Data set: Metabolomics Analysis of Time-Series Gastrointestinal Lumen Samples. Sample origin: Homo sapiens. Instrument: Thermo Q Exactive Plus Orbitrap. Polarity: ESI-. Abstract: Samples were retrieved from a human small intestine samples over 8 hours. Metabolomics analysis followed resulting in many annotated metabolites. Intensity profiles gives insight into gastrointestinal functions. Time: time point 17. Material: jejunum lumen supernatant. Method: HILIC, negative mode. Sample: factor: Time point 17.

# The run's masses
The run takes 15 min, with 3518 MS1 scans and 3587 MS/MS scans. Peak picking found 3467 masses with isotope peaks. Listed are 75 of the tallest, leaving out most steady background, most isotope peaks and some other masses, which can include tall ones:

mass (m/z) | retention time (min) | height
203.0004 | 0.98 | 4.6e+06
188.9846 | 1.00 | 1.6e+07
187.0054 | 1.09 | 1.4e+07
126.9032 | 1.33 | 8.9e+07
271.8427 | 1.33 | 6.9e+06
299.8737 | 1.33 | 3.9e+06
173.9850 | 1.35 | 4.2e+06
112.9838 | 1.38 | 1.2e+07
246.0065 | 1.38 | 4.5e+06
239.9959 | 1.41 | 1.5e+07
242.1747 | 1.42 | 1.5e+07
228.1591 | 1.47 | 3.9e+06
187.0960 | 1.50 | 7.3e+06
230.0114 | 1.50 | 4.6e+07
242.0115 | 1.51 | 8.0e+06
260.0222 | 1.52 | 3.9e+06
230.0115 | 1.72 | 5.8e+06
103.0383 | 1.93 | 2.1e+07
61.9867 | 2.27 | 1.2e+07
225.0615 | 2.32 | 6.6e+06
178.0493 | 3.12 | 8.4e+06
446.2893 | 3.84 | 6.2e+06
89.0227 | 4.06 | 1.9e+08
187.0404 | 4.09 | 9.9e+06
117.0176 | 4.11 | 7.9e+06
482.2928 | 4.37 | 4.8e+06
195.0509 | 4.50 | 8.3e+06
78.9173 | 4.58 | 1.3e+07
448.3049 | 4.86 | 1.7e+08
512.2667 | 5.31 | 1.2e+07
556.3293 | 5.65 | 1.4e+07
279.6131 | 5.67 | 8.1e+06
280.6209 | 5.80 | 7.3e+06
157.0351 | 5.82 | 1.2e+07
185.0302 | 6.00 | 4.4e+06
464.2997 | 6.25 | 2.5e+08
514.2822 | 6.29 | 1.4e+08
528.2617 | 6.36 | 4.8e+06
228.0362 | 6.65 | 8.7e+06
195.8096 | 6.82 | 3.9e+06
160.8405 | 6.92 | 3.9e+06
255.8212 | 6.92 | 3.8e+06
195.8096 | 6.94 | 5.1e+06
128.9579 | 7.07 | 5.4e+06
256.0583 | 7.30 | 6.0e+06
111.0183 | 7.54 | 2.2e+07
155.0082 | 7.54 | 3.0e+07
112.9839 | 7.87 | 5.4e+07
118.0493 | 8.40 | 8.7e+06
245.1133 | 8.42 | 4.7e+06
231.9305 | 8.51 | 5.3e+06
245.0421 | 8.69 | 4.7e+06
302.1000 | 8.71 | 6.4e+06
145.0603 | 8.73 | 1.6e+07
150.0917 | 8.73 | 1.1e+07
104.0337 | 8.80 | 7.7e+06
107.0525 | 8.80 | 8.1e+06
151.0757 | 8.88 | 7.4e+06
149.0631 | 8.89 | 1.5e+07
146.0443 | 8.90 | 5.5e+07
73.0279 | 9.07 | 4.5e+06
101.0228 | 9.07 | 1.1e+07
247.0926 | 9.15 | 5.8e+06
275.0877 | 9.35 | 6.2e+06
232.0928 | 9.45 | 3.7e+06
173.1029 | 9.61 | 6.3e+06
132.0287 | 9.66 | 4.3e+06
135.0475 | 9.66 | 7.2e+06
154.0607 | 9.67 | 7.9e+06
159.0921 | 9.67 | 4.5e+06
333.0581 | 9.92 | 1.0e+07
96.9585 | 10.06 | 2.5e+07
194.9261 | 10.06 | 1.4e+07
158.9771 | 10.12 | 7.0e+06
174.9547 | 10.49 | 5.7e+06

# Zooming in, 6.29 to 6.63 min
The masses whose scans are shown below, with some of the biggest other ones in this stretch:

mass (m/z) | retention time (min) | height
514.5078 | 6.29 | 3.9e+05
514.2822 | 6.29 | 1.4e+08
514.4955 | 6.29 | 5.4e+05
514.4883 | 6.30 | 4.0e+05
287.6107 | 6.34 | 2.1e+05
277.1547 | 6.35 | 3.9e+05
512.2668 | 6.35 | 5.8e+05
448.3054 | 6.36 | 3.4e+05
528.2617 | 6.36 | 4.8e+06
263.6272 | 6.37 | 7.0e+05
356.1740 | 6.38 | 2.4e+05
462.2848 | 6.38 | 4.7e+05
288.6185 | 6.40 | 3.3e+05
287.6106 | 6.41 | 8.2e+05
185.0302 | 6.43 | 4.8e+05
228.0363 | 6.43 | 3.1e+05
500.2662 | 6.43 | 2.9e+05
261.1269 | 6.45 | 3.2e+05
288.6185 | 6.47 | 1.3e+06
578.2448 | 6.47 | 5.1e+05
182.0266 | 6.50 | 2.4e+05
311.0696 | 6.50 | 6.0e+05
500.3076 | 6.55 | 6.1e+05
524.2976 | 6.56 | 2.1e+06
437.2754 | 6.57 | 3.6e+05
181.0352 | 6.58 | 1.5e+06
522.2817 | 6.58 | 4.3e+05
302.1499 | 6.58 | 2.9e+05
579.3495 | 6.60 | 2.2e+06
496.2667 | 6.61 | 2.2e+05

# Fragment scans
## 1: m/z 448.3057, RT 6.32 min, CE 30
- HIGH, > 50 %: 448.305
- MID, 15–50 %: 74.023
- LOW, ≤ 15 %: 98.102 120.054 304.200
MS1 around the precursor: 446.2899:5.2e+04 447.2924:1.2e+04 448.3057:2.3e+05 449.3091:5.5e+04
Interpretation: The ion is C26H42NO5-.
Assigned peaks:
448.305: C26H42NO5- precursor
74.023: C2H4NO2-

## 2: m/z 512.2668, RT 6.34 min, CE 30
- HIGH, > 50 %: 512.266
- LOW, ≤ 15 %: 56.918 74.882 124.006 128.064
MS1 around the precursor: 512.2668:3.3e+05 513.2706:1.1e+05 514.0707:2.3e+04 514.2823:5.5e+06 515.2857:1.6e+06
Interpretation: Ion formula probably C26H42NO7S-. A better scan would help confirm this.

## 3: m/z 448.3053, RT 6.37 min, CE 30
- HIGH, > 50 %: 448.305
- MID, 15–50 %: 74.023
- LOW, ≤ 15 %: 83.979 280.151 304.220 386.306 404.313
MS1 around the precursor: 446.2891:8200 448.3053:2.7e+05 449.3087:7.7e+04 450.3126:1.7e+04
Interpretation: The ion is C26H42NO5-. Class: Steroids and steroid derivatives.
Assigned peaks:
448.305: C26H42NO5- precursor
74.023: C2H4NO2-

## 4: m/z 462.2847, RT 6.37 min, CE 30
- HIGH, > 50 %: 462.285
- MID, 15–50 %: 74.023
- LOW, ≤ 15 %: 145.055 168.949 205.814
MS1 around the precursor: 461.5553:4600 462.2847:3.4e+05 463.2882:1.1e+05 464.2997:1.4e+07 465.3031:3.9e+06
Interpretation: Ion formula probably C26H40NO6-.
Assigned peaks:
462.285: C26H40NO6- precursor
74.023: C2H4NO2-

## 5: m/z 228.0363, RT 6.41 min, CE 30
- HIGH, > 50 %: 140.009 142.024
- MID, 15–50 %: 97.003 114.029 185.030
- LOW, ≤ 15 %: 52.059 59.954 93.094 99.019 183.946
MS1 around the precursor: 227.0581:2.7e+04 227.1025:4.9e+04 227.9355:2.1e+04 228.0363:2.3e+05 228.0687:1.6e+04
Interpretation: Ion formula probably C6H6N5O5-.
Assigned peaks:
185.030: C5H5N4O4-
142.024: C4H4N3O3-
140.009: C4H2N3O3-
114.029: C3H4N3O2-
99.019: C3H3N2O2-
97.003: C3HN2O2-

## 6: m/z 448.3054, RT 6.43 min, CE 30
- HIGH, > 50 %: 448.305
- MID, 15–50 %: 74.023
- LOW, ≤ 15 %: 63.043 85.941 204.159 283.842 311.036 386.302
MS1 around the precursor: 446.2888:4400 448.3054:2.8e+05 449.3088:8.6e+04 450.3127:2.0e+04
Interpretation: The ion is C26H42NO5-. Class: Steroids and steroid derivatives.
Assigned peaks:
448.305: C26H42NO5- precursor
386.302: C25H40NO2-
74.023: C2H4NO2-

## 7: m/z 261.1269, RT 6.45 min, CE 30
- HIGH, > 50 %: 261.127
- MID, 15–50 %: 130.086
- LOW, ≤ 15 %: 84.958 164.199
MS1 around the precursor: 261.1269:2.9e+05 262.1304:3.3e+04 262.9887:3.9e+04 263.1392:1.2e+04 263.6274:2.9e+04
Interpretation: C11H21N2O3S-; most likely C11H22N2O3S as [M-H]-. No structure assigned.
Candidates for C11H22N2O3S [M-H]-, with the chance of each:
Met-Leu, CSCCC(N)C(=O)NC(CC(C)C)C(=O)O, p=7%
CCC(C)C(NC(=O)NCCCSC)C(=O)O, p=4%
methionylisoleucine, CCC(C)C(NC(=O)C(N)CCSC)C(=O)O, p=4%
not listed, p=85%
Assigned peaks:
261.127: C11H21N2O3S- precursor
130.086: C6H12NO2-

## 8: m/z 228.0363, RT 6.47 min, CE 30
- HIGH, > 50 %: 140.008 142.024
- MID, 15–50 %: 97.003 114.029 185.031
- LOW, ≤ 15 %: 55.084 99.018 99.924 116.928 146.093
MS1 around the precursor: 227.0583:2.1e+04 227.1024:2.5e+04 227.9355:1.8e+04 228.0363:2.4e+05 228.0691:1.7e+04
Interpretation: Ion formula probably C6H6N5O5-.
Assigned peaks:
185.031: C5H5N4O4-
142.024: C4H4N3O3-
140.008: C4H2N3O3-
114.029: C3H4N3O2-
99.018: C3H3N2O2-
97.003: C3HN2O2-

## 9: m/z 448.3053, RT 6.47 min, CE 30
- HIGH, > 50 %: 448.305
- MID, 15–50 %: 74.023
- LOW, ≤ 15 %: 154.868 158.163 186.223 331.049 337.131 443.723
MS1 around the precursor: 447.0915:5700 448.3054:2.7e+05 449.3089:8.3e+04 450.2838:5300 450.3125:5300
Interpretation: The ion is C26H42NO5-. Class: Steroids and steroid derivatives.
Assigned peaks:
448.305: C26H42NO5- precursor
74.023: C2H4NO2-

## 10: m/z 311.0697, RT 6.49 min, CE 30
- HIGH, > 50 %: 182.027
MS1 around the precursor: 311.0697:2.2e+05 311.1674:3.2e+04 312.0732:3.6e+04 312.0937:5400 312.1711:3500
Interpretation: [M-H]- of C13H16N2O5S; best candidate, uncertain: Acetaminophen mercapturate, CC(=O)Nc1ccc(O)c(SCC(NC(C)=O)C(=O)O)c1. A better scan would help confirm this.
Candidates for C13H16N2O5S [M-H]-, with the chance of each:
Acetaminophen mercapturate, CC(=O)Nc1ccc(O)c(SCC(NC(C)=O)C(=O)O)c1, p=63%
not listed, p=37%
Assigned peaks:
182.027: C8H8NO2S-

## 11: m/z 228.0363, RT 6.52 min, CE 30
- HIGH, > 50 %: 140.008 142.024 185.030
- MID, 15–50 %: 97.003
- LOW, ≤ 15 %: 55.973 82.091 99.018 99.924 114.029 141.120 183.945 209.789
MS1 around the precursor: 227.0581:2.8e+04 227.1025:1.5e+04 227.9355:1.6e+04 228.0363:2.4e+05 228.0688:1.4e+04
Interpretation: Ion formula probably C6H6N5O5-.
Assigned peaks:
185.030: C5H5N4O4-
142.024: C4H4N3O3-
140.008: C4H2N3O3-
114.029: C3H4N3O2-
99.018: C3H3N2O2-
97.003: C3HN2O2-

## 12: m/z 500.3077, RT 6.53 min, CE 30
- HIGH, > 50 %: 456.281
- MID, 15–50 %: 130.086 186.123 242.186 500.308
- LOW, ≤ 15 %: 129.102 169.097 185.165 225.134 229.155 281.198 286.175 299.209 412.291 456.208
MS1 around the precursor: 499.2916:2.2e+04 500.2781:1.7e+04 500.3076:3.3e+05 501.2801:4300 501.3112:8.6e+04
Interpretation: Unknown.

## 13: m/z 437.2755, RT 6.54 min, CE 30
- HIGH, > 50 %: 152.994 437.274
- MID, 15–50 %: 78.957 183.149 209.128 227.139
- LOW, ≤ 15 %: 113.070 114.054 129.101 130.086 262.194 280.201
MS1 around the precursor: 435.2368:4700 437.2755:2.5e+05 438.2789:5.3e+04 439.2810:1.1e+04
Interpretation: The ion is C22H37N4O5-. A better scan would help confirm this.

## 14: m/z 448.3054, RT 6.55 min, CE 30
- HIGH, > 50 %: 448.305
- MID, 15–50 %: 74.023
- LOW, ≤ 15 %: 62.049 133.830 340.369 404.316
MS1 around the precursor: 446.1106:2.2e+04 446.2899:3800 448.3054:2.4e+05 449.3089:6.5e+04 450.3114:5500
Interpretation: The ion is C26H42NO5-. Class: Steroids and steroid derivatives.
Assigned peaks:
448.305: C26H42NO5- precursor
404.316: C25H42NO3-
74.023: C2H4NO2-

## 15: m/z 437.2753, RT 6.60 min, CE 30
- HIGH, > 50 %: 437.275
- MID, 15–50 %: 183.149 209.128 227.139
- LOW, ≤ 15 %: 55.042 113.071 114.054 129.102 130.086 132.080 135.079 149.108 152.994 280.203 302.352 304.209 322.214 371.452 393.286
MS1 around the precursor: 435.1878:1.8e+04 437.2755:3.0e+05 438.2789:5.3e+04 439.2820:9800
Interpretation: The ion is C22H37N4O5-. Class: Polypeptides.
Assigned peaks:
437.275: C22H37N4O5- precursor
393.286: C21H37N4O3-
304.209: C15H30NO5-
280.203: C20H26N-
227.139: C11H19N2O3-
209.128: C11H17N2O2-
183.149: C10H19N2O-
132.080: C9H10N-
130.086: C6H12NO2-
129.102: C6H13N2O-
114.054: C5H8NO2-

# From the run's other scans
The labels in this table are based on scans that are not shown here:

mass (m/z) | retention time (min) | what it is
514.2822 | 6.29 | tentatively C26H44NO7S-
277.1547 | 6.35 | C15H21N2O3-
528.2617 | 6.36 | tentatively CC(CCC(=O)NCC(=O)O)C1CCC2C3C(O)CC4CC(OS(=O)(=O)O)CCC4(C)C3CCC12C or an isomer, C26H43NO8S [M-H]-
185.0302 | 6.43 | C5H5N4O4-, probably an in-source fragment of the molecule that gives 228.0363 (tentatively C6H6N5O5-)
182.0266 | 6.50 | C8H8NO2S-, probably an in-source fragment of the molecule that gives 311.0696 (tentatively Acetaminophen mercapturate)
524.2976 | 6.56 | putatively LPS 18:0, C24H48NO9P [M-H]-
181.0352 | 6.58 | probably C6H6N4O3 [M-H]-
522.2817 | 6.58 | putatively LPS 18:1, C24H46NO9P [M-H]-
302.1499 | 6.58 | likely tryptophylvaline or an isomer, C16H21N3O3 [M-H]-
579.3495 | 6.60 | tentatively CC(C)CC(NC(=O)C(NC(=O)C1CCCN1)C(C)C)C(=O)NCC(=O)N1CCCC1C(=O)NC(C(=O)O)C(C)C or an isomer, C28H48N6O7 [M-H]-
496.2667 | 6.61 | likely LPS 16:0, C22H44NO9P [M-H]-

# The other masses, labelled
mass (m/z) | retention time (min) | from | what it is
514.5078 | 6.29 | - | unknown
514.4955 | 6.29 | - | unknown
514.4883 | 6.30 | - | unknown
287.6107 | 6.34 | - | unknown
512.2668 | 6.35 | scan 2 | tentatively C26H42NO7S-
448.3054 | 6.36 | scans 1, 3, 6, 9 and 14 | C26H42NO5-
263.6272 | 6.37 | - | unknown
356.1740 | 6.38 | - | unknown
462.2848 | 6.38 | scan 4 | tentatively C26H40NO6-
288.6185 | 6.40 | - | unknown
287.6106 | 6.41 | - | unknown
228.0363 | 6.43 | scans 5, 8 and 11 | tentatively C6H6N5O5-
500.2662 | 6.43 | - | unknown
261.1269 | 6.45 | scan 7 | probably C11H22N2O3S [M-H]-
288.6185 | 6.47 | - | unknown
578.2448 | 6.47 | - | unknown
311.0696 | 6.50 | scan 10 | tentatively Acetaminophen mercapturate, C13H16N2O5S [M-H]-
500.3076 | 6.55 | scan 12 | unknown
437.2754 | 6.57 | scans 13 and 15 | probably C22H37N4O5-

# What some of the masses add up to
- At 6.50 min, 2 masses probably come from one molecule, tentatively Acetaminophen mercapturate (C13H16N2O5S): 311.0696 [M-H]- and 182.0266 fragment.